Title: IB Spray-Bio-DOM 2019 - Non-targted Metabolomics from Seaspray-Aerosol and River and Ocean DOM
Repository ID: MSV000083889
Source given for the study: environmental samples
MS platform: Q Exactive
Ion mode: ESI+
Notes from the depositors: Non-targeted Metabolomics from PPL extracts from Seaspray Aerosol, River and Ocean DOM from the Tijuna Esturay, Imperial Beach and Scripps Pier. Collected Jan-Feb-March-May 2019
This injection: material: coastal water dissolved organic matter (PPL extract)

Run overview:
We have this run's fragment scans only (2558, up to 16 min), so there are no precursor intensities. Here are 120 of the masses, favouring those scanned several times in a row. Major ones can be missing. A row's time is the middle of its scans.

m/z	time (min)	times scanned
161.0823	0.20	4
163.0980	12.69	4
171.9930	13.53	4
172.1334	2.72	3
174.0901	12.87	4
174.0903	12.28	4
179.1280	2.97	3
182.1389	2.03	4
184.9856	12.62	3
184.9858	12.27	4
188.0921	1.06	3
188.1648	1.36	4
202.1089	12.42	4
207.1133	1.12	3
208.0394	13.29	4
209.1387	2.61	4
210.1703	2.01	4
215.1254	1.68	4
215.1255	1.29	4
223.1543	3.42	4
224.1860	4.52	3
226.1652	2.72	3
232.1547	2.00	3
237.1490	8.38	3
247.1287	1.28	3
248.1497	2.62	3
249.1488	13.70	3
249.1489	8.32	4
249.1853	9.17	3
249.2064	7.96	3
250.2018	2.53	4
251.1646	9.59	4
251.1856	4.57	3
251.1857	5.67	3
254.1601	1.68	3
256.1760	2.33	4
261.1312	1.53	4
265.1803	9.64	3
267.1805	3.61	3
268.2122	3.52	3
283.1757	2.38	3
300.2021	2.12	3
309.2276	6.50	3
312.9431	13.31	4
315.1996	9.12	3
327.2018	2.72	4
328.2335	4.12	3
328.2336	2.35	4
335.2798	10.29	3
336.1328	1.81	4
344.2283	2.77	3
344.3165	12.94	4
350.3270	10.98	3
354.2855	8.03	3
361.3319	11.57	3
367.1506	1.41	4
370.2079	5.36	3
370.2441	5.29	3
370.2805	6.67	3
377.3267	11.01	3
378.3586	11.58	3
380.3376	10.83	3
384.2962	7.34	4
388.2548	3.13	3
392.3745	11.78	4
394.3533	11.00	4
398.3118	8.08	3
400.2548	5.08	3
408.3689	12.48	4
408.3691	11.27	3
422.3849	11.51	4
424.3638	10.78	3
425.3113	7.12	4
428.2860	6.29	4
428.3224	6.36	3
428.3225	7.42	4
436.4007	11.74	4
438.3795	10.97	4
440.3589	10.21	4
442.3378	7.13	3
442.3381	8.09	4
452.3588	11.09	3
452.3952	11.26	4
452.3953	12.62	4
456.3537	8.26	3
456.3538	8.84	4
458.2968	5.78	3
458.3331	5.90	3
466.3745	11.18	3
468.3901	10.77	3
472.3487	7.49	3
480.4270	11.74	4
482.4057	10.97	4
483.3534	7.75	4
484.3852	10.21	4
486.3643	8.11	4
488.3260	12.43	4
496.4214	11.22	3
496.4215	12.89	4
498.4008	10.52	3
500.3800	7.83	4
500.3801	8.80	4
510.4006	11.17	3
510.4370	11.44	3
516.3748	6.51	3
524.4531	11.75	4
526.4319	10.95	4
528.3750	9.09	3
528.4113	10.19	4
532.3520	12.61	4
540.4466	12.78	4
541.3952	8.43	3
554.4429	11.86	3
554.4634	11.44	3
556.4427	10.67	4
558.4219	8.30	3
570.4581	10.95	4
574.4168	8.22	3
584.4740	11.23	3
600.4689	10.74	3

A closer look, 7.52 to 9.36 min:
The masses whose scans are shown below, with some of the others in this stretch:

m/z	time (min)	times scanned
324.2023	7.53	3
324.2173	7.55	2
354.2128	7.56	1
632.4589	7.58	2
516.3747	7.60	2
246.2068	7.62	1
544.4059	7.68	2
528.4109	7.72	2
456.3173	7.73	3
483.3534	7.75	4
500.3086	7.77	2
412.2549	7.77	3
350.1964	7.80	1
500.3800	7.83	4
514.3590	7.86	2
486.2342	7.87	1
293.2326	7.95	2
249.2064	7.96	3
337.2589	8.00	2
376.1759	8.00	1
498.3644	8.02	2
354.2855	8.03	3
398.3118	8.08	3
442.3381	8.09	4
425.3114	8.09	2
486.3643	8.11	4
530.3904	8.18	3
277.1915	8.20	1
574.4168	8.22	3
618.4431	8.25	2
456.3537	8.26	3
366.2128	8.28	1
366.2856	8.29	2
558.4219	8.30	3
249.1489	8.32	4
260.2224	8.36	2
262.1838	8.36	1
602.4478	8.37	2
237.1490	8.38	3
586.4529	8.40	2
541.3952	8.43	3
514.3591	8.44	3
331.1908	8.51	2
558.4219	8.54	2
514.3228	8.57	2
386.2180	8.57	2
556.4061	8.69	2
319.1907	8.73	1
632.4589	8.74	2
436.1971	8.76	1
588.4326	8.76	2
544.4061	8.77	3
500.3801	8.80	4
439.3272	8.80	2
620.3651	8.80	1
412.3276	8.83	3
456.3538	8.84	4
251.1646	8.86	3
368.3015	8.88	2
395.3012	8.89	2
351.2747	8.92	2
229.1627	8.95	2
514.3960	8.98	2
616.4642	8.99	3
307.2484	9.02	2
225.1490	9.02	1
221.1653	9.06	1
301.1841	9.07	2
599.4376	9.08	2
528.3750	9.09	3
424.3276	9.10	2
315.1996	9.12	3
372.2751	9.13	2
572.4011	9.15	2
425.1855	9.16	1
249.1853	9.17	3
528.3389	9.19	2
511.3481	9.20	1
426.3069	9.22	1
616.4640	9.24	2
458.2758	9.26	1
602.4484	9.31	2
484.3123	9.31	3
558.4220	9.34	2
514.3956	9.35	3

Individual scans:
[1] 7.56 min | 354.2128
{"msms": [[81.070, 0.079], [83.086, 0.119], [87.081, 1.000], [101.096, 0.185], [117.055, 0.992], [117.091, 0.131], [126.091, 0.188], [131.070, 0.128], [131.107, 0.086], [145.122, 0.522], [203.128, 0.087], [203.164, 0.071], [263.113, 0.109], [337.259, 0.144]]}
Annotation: Tentative composition C15H32NO8+. The call may need more than this one scan.
Peak formulas, by exact mass:
  m/z 81.070 C6H9+
  m/z 83.086 C6H11+
  m/z 87.081 C5H11O+
  m/z 101.096 C6H13O+
  m/z 117.055 C5H9O3+
  m/z 117.091 C6H13O2+
  m/z 126.091 C7H12NO+
  m/z 131.070 C6H11O3+
  m/z 131.107 C7H15O2+
  m/z 145.122 C8H17O2+
  m/z 203.128 C10H19O4+ loss of C5H13NO4
  m/z 203.164 C11H23O3+ loss of C4H9NO5

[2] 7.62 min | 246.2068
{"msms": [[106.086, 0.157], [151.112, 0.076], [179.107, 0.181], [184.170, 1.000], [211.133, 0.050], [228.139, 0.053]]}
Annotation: Tentatively N-[2-(2-hydroxyethoxy)ethyl]nonanamide, CCCCCCCCC(=O)NCCOCCO (C13H27NO3, [M+H]+).
Peak formulas, by exact mass:
  m/z 106.086 C4H12NO2+ loss of C9H16O
  m/z 151.112 C10H15O+
  m/z 184.170 C11H22NO+ loss of C2H6O2
Chance of each structure for C13H27NO3 [M+H]+:
  N-[2-(2-hydroxyethoxy)ethyl]nonanamide, CCCCCCCCC(=O)NCCOCCO, p=0.66
  N-[2-(2-hydroxyethoxy)ethyl]-7-methyloctanamide, CC(C)CCCCCC(=O)NCCOCCO, p=0.08
  something else, p=0.26

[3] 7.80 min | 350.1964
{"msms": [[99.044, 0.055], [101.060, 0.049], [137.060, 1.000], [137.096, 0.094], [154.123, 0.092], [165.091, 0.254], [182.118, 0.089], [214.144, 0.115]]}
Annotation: The ion is C19H28NO5+. Likely class: Phenols.
Peak formulas, by exact mass:
  m/z 99.044 C5H7O2+
  m/z 101.060 C5H9O2+
  m/z 137.060 C8H9O2+
  m/z 137.096 C9H13O+
  m/z 154.123 C9H16NO+ loss of C10H12O4
  m/z 165.091 C10H13O2+ loss of C9H15NO3
  m/z 182.118 C10H16NO2+ loss of C9H12O3
  m/z 214.144 C11H20NO3+ loss of C8H8O2

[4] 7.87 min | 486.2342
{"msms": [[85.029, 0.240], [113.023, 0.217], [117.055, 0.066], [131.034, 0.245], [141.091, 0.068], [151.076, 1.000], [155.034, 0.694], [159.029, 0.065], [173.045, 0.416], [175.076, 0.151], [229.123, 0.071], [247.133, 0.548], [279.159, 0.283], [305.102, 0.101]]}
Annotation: Ion C23H36NO10+, likely [M+NH4]+ of C23H32O10; structure open. Likely class: Organooxygen compounds.
Peak formulas, by exact mass:
  m/z 85.029 C4H5O2+
  m/z 113.023 C5H5O3+
  m/z 117.055 C5H9O3+
  m/z 131.034 C5H7O4+
  m/z 141.091 C8H13O2+
  m/z 151.076 C9H11O2+
  m/z 155.034 C7H7O4+
  m/z 159.029 C6H7O5+
  m/z 173.045 C7H9O5+
  m/z 175.076 C11H11O2+
  m/z 229.123 C15H17O2+
  m/z 247.133 C15H19O3+
  m/z 279.159 C16H23O4+
Chance of each structure for C23H32O10 [M+NH4]+:
  COC(=O)CCC1(C)CCc2cc(OC3OC(C(=O)OC)C(O)C(O)C3O)c(C)c(C)c2O1 (in silico), p=0.10
  something else, p=0.90

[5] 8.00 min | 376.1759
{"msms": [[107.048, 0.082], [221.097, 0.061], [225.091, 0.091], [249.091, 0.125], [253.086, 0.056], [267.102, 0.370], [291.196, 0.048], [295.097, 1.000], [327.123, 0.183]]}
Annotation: Ion C20H26NO6+, likely [M+NH4]+ of C20H22O6; structure open.
Peak formulas, by exact mass:
  m/z 225.091 C15H13O2+ loss of C5H13NO4
  m/z 249.091 C17H13O2+
  m/z 267.102 C17H15O3+
  m/z 295.097 C18H15O4+
  m/z 327.123 C19H19O5+

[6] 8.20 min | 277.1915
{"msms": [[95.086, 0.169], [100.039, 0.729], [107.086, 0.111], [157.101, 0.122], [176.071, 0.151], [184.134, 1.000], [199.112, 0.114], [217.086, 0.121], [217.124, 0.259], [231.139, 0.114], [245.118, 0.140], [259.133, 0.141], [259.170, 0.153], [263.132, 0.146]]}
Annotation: Ion C16H25N2O2+, likely [M+H]+ of C16H24N2O2; structure open. Likely class: Benzene and substituted derivatives.
Peak formulas, by exact mass:
  m/z 95.086 C7H11+ loss of C9H14N2O2
  m/z 100.039 C4H6NO2+ loss of C12H19N
  m/z 107.086 C8H11+ loss of C8H14N2O2
  m/z 157.101 C12H13+ loss of C4H12N2O2
  m/z 176.071 C10H10NO2+ loss of C6H15N
  m/z 184.134 C10H18NO2+ loss of C6H7N
  m/z 199.112 C14H15O+
  m/z 231.139 C15H19O2+ loss of CH6N2
Chance of each structure for C16H24N2O2 [M+H]+:
  N-hexyl-N'-phenylbutanediamide, CCCCCCNC(=O)CCC(=O)Nc1ccccc1, p=0.33
  something else, p=0.67

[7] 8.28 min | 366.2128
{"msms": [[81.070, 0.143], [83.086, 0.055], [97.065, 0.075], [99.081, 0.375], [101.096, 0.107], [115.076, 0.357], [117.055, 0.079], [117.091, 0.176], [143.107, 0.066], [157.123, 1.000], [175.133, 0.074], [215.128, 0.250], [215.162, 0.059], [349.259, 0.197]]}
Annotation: Ranked ion formulas (unconfirmed): C16H32NO8+ 0.69. Top candidate: [M+NH4]+ of C16H28O8. Under C16H32NO8+: assigned product ions: 215.128 C11H19O4+, 175.133 C9H19O3+, 157.123 C9H17O2+, 143.107 C8H15O2+, 117.091 C6H13O2+, 117.055 C5H9O3+, 115.076 C6H11O2+, 101.096 C6H13O+, 99.081 C6H11O+, 97.065 C6H9O+, 83.086 C6H11+, 81.070 C6H9+.

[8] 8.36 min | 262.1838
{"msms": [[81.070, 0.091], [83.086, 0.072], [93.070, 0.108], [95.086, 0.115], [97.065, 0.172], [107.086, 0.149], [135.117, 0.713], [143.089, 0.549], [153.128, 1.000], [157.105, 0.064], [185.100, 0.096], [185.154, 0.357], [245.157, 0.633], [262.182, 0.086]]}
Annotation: Formula only (level 4): ion C13H28NO2S+; adduct uncertain.
Peak formulas, by exact mass:
  m/z 81.070 C6H9+
  m/z 83.086 C6H11+ loss of C7H17NO2S
  m/z 93.070 C7H9+
  m/z 95.086 C7H11+
  m/z 97.065 C6H9O+
  m/z 107.086 C8H11+
  m/z 135.117 C10H15+
  m/z 143.089 C8H15S+ loss of C5H13NO2
  m/z 153.128 C10H17O+
  m/z 157.105 C9H17S+ loss of C4H11NO2
  m/z 185.100 C10H17OS+
  m/z 185.154 C11H21O2+ loss of C2H7NS
  m/z 245.157 C13H25O2S+ loss of NH3
  m/z 262.182 C13H28NO2S+ (precursor)

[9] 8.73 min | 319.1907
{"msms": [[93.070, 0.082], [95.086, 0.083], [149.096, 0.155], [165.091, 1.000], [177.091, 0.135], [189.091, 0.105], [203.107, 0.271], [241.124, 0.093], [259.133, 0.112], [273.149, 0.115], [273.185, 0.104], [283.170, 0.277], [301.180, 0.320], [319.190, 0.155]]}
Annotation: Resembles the [M+H]+ spectrum of 3,8,12,16-tetramethyl-7,18-dioxatricyclo[13.3.0.06,8]octadeca-2,11,15-trien-17-one (CC1=CCCC2(C)OC2CCC(C)=CC2OC(=O)C(C)=C2CC1, m/z 317.2111); the precursor differs by +O -CH2. (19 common, 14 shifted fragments) Ion C19H27O4+, neutral C19H26O4. The link is tentative.
Peak formulas, by exact mass:
  m/z 93.070 C7H9+
  m/z 95.086 C7H11+
  m/z 149.096 C10H13O+ loss of C9H14O3
  m/z 165.091 C10H13O2+ loss of C9H14O2
  m/z 177.091 C11H13O2+ loss of C8H14O2
  m/z 203.107 C13H15O2+ loss of C6H12O2
  m/z 241.124 C16H17O2+
  m/z 273.185 C18H25O2+ loss of CH2O2
  m/z 283.170 C19H23O2+ loss of 2 H2O
  m/z 301.180 C19H25O3+ loss of H2O
  m/z 319.190 C19H27O4+ (precursor)

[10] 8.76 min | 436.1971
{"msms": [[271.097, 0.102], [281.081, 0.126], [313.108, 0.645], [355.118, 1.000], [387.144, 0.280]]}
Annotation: Ion C22H30NO8+, likely [M+NH4]+ of C22H26O8; structure open.
Peak formulas, by exact mass:
  m/z 271.097 C16H15O4+ loss of C6H15NO4
  m/z 355.118 C20H19O6+
  m/z 387.144 C21H23O7+

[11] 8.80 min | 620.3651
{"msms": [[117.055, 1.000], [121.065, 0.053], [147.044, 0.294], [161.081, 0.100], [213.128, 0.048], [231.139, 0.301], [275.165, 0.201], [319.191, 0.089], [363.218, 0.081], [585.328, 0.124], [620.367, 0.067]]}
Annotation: Ion C30H54NO12+, likely [M+NH4]+ of C30H50O12; structure open.
Peak formulas, by exact mass:
  m/z 117.055 C5H9O3+
  m/z 121.065 C8H9O+
  m/z 147.044 C9H7O2+
  m/z 161.081 C7H13O4+
  m/z 213.128 C15H17O+
  m/z 231.139 C15H19O2+
  m/z 275.165 C17H23O3+
  m/z 319.191 C19H27O4+
  m/z 585.328 C30H49O11+ loss of H2O + NH3
  m/z 620.367 C30H54NO12+ (precursor)

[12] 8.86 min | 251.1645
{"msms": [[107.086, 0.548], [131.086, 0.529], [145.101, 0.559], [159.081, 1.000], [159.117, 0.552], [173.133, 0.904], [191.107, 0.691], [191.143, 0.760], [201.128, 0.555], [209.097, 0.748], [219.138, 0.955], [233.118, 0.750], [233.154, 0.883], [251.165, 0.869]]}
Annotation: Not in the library, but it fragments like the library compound (CC(C(=O)O)=C1CCC2(C)CCC(=O)C(C)C2C1=O) offset by -13.9793 = +H2 -O. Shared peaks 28, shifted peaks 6. Formula C15H22O3, [M+H]+. Treat the relationship as a lead only.
Peak formulas, by exact mass:
  m/z 107.086 C8H11+ loss of C7H12O3
  m/z 131.086 C10H11+ loss of C5H12O3
  m/z 145.101 C11H13+ loss of C4H10O3
  m/z 159.117 C12H15+ loss of C3H8O3
  m/z 173.133 C13H17+ loss of C2H6O3
  m/z 191.107 C12H15O2+ loss of C3H8O
  m/z 191.143 C13H19O+ loss of C2H4O2
  m/z 201.128 C14H17O+
  m/z 219.138 C14H19O2+ loss of CH4O
  m/z 233.154 C15H21O2+ loss of H2O
  m/z 251.165 C15H23O3+ (precursor)

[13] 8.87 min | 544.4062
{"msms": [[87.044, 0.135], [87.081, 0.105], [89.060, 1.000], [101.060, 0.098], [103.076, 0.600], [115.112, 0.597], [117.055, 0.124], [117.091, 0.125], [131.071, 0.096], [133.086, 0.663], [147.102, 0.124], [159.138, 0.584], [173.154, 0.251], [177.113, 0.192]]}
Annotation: Ion C26H58NO10+, likely [M+NH4]+ of C26H54O10; structure open. Likely class: Organooxygen compounds.
Peak formulas, by exact mass:
  m/z 87.044 C4H7O2+
  m/z 87.081 C5H11O+
  m/z 89.060 C4H9O2+
  m/z 101.060 C5H9O2+
  m/z 103.076 C5H11O2+
  m/z 115.112 C7H15O+
  m/z 117.055 C5H9O3+
  m/z 117.091 C6H13O2+
  m/z 131.071 C6H11O3+
  m/z 147.102 C7H15O3+
  m/z 159.138 C9H19O2+
  m/z 173.154 C10H21O2+
  m/z 177.113 C8H17O4+

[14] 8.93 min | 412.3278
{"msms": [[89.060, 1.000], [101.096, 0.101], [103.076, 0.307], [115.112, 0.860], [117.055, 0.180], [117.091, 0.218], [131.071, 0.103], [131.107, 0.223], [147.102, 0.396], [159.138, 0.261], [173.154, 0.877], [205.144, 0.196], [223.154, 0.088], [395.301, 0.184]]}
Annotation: Ion C20H46NO7+, likely [M+NH4]+ of C20H42O7; structure open. Likely class: Organooxygen compounds.
Peak formulas, by exact mass:
  m/z 89.060 C4H9O2+
  m/z 101.096 C6H13O+
  m/z 103.076 C5H11O2+
  m/z 115.112 C7H15O+
  m/z 117.055 C5H9O3+
  m/z 117.091 C6H13O2+
  m/z 131.071 C6H11O3+
  m/z 131.107 C7H15O2+
  m/z 147.102 C7H15O3+
  m/z 159.138 C9H19O2+
  m/z 173.154 C10H21O2+
  m/z 205.144 C10H21O4+
  m/z 223.154 C10H23O5+ loss of C10H23NO2
  m/z 395.301 C20H43O7+ loss of NH3
Chance of each structure for C20H42O7 [M+NH4]+:
  CCCCOCC(C)OCC(C)OCC(C)OCC(C)OCCOCCO (in silico), p=0.09
  CCCCOCCCOCCCOCCCOCCCOCCOCCO (in silico), p=0.04
  something else, p=0.87

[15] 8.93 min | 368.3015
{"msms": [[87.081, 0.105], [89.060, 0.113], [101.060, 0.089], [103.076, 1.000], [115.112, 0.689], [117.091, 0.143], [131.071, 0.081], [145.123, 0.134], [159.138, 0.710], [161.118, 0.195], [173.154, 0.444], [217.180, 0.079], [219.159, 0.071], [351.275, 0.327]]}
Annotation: Ion C18H42NO6+, likely [M+NH4]+ of C18H38O6; structure open. Likely class: Organooxygen compounds.
Peak formulas, by exact mass:
  m/z 87.081 C5H11O+
  m/z 89.060 C4H9O2+
  m/z 101.060 C5H9O2+
  m/z 103.076 C5H11O2+
  m/z 115.112 C7H15O+
  m/z 117.091 C6H13O2+
  m/z 131.071 C6H11O3+
  m/z 145.123 C8H17O2+
  m/z 159.138 C9H19O2+
  m/z 161.118 C8H17O3+
  m/z 173.154 C10H21O2+
  m/z 351.275 C18H39O6+ loss of NH3

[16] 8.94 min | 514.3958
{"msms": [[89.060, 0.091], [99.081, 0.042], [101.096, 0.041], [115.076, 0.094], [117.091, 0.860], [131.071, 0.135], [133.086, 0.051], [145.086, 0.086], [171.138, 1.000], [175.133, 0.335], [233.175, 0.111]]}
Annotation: Ion C25H56NO9+, likely [M+NH4]+ of C25H52O9; structure open. Likely class: Organooxygen compounds.
Peak formulas, by exact mass:
  m/z 89.060 C4H9O2+
  m/z 99.081 C6H11O+
  m/z 101.096 C6H13O+
  m/z 115.076 C6H11O2+
  m/z 117.091 C6H13O2+
  m/z 131.071 C6H11O3+
  m/z 145.086 C7H13O3+
  m/z 171.138 C10H19O2+
  m/z 175.133 C9H19O3+
  m/z 233.175 C12H25O4+

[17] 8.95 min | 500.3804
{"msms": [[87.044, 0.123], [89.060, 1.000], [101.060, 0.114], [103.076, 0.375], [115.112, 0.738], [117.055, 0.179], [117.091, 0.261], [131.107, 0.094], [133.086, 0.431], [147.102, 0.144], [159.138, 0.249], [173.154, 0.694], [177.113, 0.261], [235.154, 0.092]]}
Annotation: Ion C24H54NO9+, likely [M+NH4]+ of C24H50O9; structure open. Likely class: Organooxygen compounds.
Peak formulas, by exact mass:
  m/z 87.044 C4H7O2+
  m/z 89.060 C4H9O2+
  m/z 101.060 C5H9O2+
  m/z 103.076 C5H11O2+
  m/z 115.112 C7H15O+
  m/z 117.055 C5H9O3+
  m/z 117.091 C6H13O2+
  m/z 131.107 C7H15O2+
  m/z 147.102 C7H15O3+
  m/z 159.138 C9H19O2+
  m/z 173.154 C10H21O2+
  m/z 177.113 C8H17O4+
  m/z 235.154 C11H23O5+

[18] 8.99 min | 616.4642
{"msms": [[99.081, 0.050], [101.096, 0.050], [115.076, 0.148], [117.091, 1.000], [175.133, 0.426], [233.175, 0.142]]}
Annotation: PPG (10), CC(O)COC(C)COC(C)COC(C)COC(C)COC(C)COC(C)COC(C)COC(C)COC(C)CO or a close isomer (C30H62O11, [M+NH4]+). Likely class: Organooxygen compounds.
Peak formulas, by exact mass:
  m/z 99.081 C6H11O+
  m/z 101.096 C6H13O+
  m/z 115.076 C6H11O2+
  m/z 117.091 C6H13O2+
  m/z 175.133 C9H19O3+
  m/z 233.175 C12H25O4+
Chance of each structure for C30H62O11 [M+NH4]+:
  PPG (10), CC(O)COC(C)COC(C)COC(C)COC(C)COC(C)COC(C)COC(C)COC(C)COC(C)CO, p=0.48
  CC(O)COC(C)COC(C)COC(C)COC(C)COCC(C)OCC(C)OCC(C)OCC(C)OCC(C)O, p=0.10
  something else, p=0.42

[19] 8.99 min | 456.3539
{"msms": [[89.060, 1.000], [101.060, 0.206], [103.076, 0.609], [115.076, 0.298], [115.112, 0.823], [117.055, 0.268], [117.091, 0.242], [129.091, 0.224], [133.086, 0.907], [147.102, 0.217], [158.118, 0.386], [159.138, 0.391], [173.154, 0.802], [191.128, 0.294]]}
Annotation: The ion is C22H50NO8+. Likely class: Organooxygen compounds.
Peak formulas, by exact mass:
  m/z 89.060 C4H9O2+
  m/z 101.060 C5H9O2+
  m/z 103.076 C5H11O2+
  m/z 115.076 C6H11O2+
  m/z 115.112 C7H15O+
  m/z 117.055 C5H9O3+
  m/z 117.091 C6H13O2+
  m/z 129.091 C7H13O2+
  m/z 147.102 C7H15O3+
  m/z 158.118 C8H16NO2+
  m/z 159.138 C9H19O2+
  m/z 173.154 C10H21O2+
  m/z 191.128 C9H19O4+

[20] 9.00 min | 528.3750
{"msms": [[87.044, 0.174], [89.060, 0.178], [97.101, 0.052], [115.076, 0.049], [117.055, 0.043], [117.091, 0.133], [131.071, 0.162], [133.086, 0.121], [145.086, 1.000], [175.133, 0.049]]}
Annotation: Ion C25H54NO10+, likely [M+NH4]+ of C25H50O10; structure open.
Peak formulas, by exact mass:
  m/z 87.044 C4H7O2+
  m/z 89.060 C4H9O2+
  m/z 97.101 C7H13+
  m/z 115.076 C6H11O2+
  m/z 117.055 C5H9O3+
  m/z 117.091 C6H13O2+
  m/z 131.071 C6H11O3+
  m/z 145.086 C7H13O3+
  m/z 175.133 C9H19O3+

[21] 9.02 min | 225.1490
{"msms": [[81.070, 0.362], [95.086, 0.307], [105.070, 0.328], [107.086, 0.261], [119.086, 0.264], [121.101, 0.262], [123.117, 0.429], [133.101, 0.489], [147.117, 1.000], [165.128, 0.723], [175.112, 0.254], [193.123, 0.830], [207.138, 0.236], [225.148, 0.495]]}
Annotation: Ion C13H21O3+, likely [M+H]+ of C13H20O3; structure open.
Peak formulas, by exact mass:
  m/z 81.070 C6H9+ loss of C7H12O3
  m/z 95.086 C7H11+ loss of C6H10O3
  m/z 105.070 C8H9+ loss of C5H12O3
  m/z 107.086 C8H11+ loss of C5H10O3
  m/z 119.086 C9H11+ loss of C4H10O3
  m/z 121.101 C9H13+ loss of C4H8O3
  m/z 123.117 C9H15+ loss of C4H6O3
  m/z 147.117 C11H15+ loss of C2H6O3
  m/z 165.128 C11H17O+ loss of C2H4O2
  m/z 175.112 C12H15O+
  m/z 193.123 C12H17O2+ loss of CH4O
  m/z 207.138 C13H19O2+ loss of H2O
  m/z 225.148 C13H21O3+ (precursor)

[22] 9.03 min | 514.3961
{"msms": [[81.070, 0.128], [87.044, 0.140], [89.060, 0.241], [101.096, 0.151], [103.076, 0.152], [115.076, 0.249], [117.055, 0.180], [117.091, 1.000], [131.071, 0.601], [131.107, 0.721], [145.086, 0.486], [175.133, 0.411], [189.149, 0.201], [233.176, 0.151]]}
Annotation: Ion C25H56NO9+, likely [M+NH4]+ of C25H52O9; structure open. Likely class: Organooxygen compounds.
Peak formulas, by exact mass:
  m/z 81.070 C6H9+
  m/z 87.044 C4H7O2+
  m/z 89.060 C4H9O2+
  m/z 101.096 C6H13O+
  m/z 103.076 C5H11O2+
  m/z 115.076 C6H11O2+
  m/z 117.055 C5H9O3+
  m/z 117.091 C6H13O2+
  m/z 131.071 C6H11O3+
  m/z 131.107 C7H15O2+
  m/z 145.086 C7H13O3+
  m/z 175.133 C9H19O3+
  m/z 189.149 C10H21O3+
  m/z 233.176 C12H25O4+

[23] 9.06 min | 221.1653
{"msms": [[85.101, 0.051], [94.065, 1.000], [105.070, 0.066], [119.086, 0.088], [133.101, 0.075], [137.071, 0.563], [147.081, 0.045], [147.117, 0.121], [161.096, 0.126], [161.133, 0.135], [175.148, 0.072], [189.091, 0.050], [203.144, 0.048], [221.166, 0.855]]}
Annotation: Ion C13H21N2O+, likely [M+H]+ of C13H20N2O; structure open.
Peak formulas, by exact mass:
  m/z 85.101 C6H13+ loss of C7H8N2O
  m/z 94.065 C6H8N+ loss of C7H13NO
  m/z 105.070 C8H9+ loss of C5H12N2O
  m/z 119.086 C9H11+ loss of C4H10N2O
  m/z 137.071 C7H9N2O+ loss of C6H12
  m/z 147.081 C10H11O+ loss of C3H10N2
  m/z 147.117 C11H15+ loss of C2H6N2O
  m/z 161.096 C11H13O+ loss of C2H8N2
  m/z 161.133 C12H17+ loss of CH4N2O
  m/z 221.166 C13H21N2O+ (precursor)

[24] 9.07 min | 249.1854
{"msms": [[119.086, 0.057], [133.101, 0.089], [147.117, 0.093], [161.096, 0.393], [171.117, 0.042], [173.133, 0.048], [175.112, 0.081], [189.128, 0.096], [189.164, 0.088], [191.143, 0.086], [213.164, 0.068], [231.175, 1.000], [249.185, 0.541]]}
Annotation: Ion C16H25O2+, likely [M+H]+ of C16H24O2; structure open.
Peak formulas, by exact mass:
  m/z 119.086 C9H11+ loss of C7H14O2
  m/z 147.117 C11H15+ loss of C5H10O2
  m/z 161.096 C11H13O+ loss of C5H12O
  m/z 171.117 C13H15+
  m/z 173.133 C13H17+ loss of C3H8O2
  m/z 175.112 C12H15O+ loss of C4H10O
  m/z 189.128 C13H17O+ loss of C3H8O
  m/z 189.164 C14H21+ loss of C2H4O2
  m/z 191.143 C13H19O+ loss of C3H6O
  m/z 213.164 C16H21+ loss of 2 H2O
  m/z 231.175 C16H23O+ loss of H2O
  m/z 249.185 C16H25O2+ (precursor)

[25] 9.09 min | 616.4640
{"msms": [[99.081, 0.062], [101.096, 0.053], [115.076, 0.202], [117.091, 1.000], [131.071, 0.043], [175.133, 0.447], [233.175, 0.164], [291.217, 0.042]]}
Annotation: PPG (10), CC(O)COC(C)COC(C)COC(C)COC(C)COC(C)COC(C)COC(C)COC(C)COC(C)CO or a close isomer (C30H62O11, [M+NH4]+). Likely class: Organooxygen compounds.
Peak formulas, by exact mass:
  m/z 99.081 C6H11O+
  m/z 101.096 C6H13O+
  m/z 115.076 C6H11O2+
  m/z 117.091 C6H13O2+
  m/z 131.071 C6H11O3+
  m/z 175.133 C9H19O3+
  m/z 233.175 C12H25O4+
  m/z 291.217 C15H31O5+
Chance of each structure for C30H62O11 [M+NH4]+:
  PPG (10), CC(O)COC(C)COC(C)COC(C)COC(C)COC(C)COC(C)COC(C)COC(C)COC(C)CO, p=0.48
  CC(O)COC(C)COC(C)COC(C)COC(C)COCC(C)OCC(C)OCC(C)OCC(C)OCC(C)O, p=0.10
  something else, p=0.42

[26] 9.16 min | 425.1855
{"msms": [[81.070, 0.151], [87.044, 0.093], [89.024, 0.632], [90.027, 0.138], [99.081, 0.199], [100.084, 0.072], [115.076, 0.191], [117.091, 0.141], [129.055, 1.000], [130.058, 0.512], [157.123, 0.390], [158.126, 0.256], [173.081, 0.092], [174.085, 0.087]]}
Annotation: Ion C17H30NO11+, likely [M+NH4]+ of C17H26O11; structure open. The selected precursor is its M+1 isotope peak.

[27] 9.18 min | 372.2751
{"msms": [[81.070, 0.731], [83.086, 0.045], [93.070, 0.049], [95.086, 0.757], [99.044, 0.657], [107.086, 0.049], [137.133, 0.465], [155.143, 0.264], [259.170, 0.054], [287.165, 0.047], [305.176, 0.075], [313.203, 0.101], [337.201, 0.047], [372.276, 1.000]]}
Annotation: The ion is C20H38NO5+.
Peak formulas, by exact mass:
  m/z 81.070 C6H9+
  m/z 83.086 C6H11+
  m/z 93.070 C7H9+
  m/z 95.086 C7H11+
  m/z 99.044 C5H7O2+
  m/z 107.086 C8H11+
  m/z 137.133 C10H17+
  m/z 155.143 C10H19O+
  m/z 259.170 C17H23O2+
  m/z 372.276 C20H38NO5+ (precursor)

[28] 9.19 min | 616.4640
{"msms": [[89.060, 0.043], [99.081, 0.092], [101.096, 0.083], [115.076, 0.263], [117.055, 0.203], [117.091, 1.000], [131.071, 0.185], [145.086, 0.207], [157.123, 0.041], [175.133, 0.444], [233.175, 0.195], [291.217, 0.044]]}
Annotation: PPG (10), CC(O)COC(C)COC(C)COC(C)COC(C)COC(C)COC(C)COC(C)COC(C)COC(C)CO or a close isomer (C30H62O11, [M+NH4]+). Likely class: Organooxygen compounds.
Peak formulas, by exact mass:
  m/z 89.060 C4H9O2+
  m/z 99.081 C6H11O+
  m/z 101.096 C6H13O+
  m/z 115.076 C6H11O2+
  m/z 117.055 C5H9O3+
  m/z 117.091 C6H13O2+
  m/z 131.071 C6H11O3+
  m/z 145.086 C7H13O3+
  m/z 157.123 C9H17O2+
  m/z 175.133 C9H19O3+
  m/z 233.175 C12H25O4+
  m/z 291.217 C15H31O5+
Chance of each structure for C30H62O11 [M+NH4]+:
  PPG (10), CC(O)COC(C)COC(C)COC(C)COC(C)COC(C)COC(C)COC(C)COC(C)COC(C)CO, p=0.47
  CC(O)COC(C)COC(C)COC(C)COC(C)COCC(C)OCC(C)OCC(C)OCC(C)OCC(C)O, p=0.10
  something else, p=0.43

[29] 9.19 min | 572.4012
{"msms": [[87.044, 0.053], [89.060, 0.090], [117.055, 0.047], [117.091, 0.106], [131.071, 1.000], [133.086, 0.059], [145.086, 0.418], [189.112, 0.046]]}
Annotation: Ion C27H58NO11+, likely [M+NH4]+ of C27H54O11; structure open.
Peak formulas, by exact mass:
  m/z 87.044 C4H7O2+
  m/z 89.060 C4H9O2+
  m/z 117.055 C5H9O3+
  m/z 117.091 C6H13O2+
  m/z 131.071 C6H11O3+
  m/z 145.086 C7H13O3+
  m/z 189.112 C9H17O4+

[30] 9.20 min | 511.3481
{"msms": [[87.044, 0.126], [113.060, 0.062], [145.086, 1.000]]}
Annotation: Tentative composition C25H51O10+. Another ion of the same compound would help confirm this.
Peak formulas, by exact mass:
  m/z 87.044 C4H7O2+
  m/z 113.060 C6H9O2+
  m/z 145.086 C7H13O3+

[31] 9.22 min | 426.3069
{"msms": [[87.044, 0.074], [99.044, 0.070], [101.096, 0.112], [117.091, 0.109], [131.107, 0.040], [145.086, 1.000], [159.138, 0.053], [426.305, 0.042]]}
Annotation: Ion C20H44NO8+, likely [M+NH4]+ of C20H40O8; structure open. A better scan would help confirm this.
Peak formulas, by exact mass:
  m/z 87.044 C4H7O2+
  m/z 99.044 C5H7O2+
  m/z 101.096 C6H13O+
  m/z 117.091 C6H13O2+
  m/z 131.107 C7H15O2+
  m/z 145.086 C7H13O3+
  m/z 159.138 C9H19O2+
  m/z 426.305 C20H44NO8+ (precursor)
Chance of each structure for C20H40O8 [M+NH4]+:
  COC(=O)CCCCCCCCOCCOCCOCCOCCOCCO (in silico), p=0.10
  something else, p=0.90

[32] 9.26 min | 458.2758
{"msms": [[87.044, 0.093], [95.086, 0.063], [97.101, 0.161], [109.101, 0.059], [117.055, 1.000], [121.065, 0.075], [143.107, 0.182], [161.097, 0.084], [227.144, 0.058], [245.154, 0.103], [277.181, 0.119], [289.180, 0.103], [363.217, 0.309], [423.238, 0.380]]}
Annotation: Ion C23H40NO8+, likely [M+NH4]+ of C23H36O8; structure open.
Peak formulas, by exact mass:
  m/z 87.044 C4H7O2+
  m/z 95.086 C7H11+
  m/z 97.101 C7H13+
  m/z 109.101 C8H13+
  m/z 117.055 C5H9O3+
  m/z 121.065 C8H9O+
  m/z 143.107 C8H15O2+
  m/z 161.097 C11H13O+
  m/z 227.144 C16H19O+
  m/z 245.154 C16H21O2+
  m/z 277.181 C17H25O3+ loss of C6H15NO5
  m/z 363.217 C21H31O5+
  m/z 423.238 C23H35O7+ loss of H2O + NH3

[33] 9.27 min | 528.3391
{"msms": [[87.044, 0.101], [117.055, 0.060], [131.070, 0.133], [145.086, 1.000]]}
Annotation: Ion C24H50NO11+, likely [M+NH4]+ of C24H46O11; structure open.
Peak formulas, by exact mass:
  m/z 87.044 C4H7O2+
  m/z 117.055 C5H9O3+
  m/z 131.070 C6H11O3+
  m/z 145.086 C7H13O3+
Chance of each structure for C24H46O11 [M+NH4]+:
  C=CCOCCOCCOCCOCCOCCOCCOCCOCCOCCC(=O)OCC, p=0.13
  CCOC(=O)CCOCCOCCOCCOCCOCCOCCOCCOC1CCCCO1, p=0.12
  something else, p=0.75

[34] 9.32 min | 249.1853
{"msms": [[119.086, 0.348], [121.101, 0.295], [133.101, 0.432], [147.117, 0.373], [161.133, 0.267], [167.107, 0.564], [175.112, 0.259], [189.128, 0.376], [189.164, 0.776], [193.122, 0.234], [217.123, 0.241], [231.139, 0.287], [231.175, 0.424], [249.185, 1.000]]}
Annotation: The ion is C16H25O2+.
Peak formulas, by exact mass:
  m/z 119.086 C9H11+ loss of C7H14O2
  m/z 121.101 C9H13+ loss of C7H12O2
  m/z 147.117 C11H15+ loss of C5H10O2
  m/z 161.133 C12H17+ loss of C4H8O2
  m/z 167.107 C10H15O2+ loss of C6H10
  m/z 175.112 C12H15O+ loss of C4H10O
  m/z 189.128 C13H17O+ loss of C3H8O
  m/z 189.164 C14H21+ loss of C2H4O2
  m/z 193.122 C12H17O2+ loss of C4H8
  m/z 231.175 C16H23O+ loss of H2O
  m/z 249.185 C16H25O2+ (precursor)

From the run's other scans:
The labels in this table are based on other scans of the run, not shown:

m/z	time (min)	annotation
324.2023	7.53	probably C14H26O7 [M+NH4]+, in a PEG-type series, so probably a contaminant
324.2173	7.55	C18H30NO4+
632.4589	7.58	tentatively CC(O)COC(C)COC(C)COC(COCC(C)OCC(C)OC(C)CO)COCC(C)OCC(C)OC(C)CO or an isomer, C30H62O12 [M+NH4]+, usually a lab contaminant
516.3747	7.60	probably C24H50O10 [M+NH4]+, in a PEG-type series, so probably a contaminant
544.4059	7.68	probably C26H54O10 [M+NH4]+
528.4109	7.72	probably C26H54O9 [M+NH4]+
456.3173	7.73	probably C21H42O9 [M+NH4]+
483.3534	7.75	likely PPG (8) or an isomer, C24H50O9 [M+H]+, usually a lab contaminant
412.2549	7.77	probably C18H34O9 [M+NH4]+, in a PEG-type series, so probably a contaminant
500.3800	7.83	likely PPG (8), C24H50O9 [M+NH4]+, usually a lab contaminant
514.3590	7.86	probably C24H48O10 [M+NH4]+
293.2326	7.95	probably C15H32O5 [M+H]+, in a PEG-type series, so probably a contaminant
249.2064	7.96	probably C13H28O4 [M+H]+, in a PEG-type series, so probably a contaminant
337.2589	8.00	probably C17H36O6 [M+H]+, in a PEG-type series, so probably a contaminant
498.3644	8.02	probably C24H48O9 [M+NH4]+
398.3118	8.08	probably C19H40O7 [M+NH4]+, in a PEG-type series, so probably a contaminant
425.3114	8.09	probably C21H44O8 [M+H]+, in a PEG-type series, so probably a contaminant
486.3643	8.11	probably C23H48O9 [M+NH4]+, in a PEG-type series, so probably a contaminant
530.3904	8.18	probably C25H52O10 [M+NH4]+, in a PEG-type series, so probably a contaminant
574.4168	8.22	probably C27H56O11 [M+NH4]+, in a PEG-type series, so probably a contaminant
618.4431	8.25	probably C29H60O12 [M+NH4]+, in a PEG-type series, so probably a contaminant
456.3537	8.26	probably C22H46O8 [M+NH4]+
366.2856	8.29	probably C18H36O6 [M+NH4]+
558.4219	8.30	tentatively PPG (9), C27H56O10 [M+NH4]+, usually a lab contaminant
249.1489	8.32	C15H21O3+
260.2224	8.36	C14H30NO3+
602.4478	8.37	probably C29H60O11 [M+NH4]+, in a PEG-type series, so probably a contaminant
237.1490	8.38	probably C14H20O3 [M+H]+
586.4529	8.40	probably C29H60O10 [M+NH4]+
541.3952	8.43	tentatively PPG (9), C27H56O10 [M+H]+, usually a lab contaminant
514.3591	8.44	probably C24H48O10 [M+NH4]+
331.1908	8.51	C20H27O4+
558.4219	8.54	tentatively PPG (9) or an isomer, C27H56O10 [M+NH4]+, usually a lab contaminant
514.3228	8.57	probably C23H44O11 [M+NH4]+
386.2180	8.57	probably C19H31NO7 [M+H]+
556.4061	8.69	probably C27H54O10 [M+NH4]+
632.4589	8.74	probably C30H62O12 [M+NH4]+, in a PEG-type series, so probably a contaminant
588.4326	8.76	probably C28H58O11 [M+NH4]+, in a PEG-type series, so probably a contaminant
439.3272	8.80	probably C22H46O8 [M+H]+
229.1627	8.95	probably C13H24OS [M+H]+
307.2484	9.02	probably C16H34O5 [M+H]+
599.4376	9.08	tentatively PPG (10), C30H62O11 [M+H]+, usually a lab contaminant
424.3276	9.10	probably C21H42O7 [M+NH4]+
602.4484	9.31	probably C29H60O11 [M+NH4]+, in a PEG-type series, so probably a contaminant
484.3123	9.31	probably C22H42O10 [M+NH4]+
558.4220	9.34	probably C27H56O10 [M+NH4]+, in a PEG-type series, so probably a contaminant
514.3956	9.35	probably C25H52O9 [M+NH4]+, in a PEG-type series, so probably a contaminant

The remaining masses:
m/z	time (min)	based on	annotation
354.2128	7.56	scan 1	tentatively C15H32NO8+
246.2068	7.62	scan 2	tentatively N-[2-(2-hydroxyethoxy)ethyl]nonanamide, C13H27NO3 [M+H]+, usually a lab contaminant
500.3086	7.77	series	likely an ethoxylated polymer, in a series 44.026 Da apart in neutral mass
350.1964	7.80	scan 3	C19H28NO5+
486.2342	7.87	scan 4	probably C23H32O10 [M+NH4]+
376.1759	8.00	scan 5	probably C20H22O6 [M+NH4]+
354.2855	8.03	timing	probably [M+NH4]+ of the molecule that gives 337.2589 (C17H36O6), in a PEG-type series, so probably a contaminant
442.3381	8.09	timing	probably [M+NH4]+ of the molecule that gives 425.3114 (C21H44O8), in a PEG-type series, so probably a contaminant
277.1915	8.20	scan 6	probably C16H24N2O2 [M+H]+
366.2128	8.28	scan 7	unassigned
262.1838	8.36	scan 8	C13H28NO2S+
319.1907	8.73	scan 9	probably C19H26O4 [M+H]+
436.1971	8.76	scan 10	probably C22H26O8 [M+NH4]+
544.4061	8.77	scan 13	probably C26H54O10 [M+NH4]+, in a PEG-type series, so probably a contaminant
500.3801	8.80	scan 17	probably C24H50O9 [M+NH4]+, in a PEG-type series, so probably a contaminant
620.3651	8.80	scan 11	probably C30H50O12 [M+NH4]+, in a PEG-type series, so probably a contaminant
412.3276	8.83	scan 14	probably C20H42O7 [M+NH4]+, in a PEG-type series, so probably a contaminant
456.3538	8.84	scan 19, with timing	probably [M+NH4]+ of the molecule that gives 439.3272 (C22H46O8)
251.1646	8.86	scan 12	probably C15H22O3 [M+H]+
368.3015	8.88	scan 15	probably C18H38O6 [M+NH4]+, in a PEG-type series, so probably a contaminant
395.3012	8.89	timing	probably [M+H]+ of the molecule that gives 412.3276 (C20H42O7), in a PEG-type series, so probably a contaminant
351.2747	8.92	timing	probably [M+H]+ of the molecule that gives 368.3015 (C18H38O6), in a PEG-type series, so probably a contaminant
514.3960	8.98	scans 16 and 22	probably C25H52O9 [M+NH4]+, in a PEG-type series, so probably a contaminant
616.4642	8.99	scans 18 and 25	PPG (10) or an isomer, C30H62O11 [M+NH4]+, usually a lab contaminant
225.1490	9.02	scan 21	probably C13H20O3 [M+H]+
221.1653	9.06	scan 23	probably C13H20N2O [M+H]+
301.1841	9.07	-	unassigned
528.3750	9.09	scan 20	probably C25H50O10 [M+NH4]+
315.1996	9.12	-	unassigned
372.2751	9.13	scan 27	C20H38NO5+
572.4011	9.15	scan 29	probably C27H54O11 [M+NH4]+
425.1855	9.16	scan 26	perhaps an isotope peak of C17H30NO11+
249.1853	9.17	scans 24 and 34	probably C16H24O2 [M+H]+
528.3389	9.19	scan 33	probably C24H46O11 [M+NH4]+
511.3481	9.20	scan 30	tentatively C25H51O10+
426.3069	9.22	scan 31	probably C20H40O8 [M+NH4]+
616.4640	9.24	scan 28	PPG (10) or an isomer, C30H62O11 [M+NH4]+, usually a lab contaminant
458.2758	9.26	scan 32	probably C23H36O8 [M+NH4]+

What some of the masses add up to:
- At 8.00 min, 2 masses probably come from one molecule, C17H36O6, in a PEG-type series, so probably a contaminant: 337.2589 [M+H]+ and 354.2855 [M+NH4]+.
- At 8.09 min, 2 masses probably come from one molecule, C21H44O8, in a PEG-type series, so probably a contaminant: 425.3114 [M+H]+ and 442.3381 [M+NH4]+.
- At 8.80 min, 2 masses probably come from one molecule, C22H46O8: 439.3272 [M+H]+ and 456.3538 [M+NH4]+.
- At 8.83 min, 2 masses probably come from one molecule, C20H42O7, in a PEG-type series, so probably a contaminant: 412.3276 [M+NH4]+ and 395.3012 [M+H]+.
- At 8.88 min, 2 masses probably come from one molecule, C18H38O6, in a PEG-type series, so probably a contaminant: 368.3015 [M+NH4]+ and 351.2747 [M+H]+.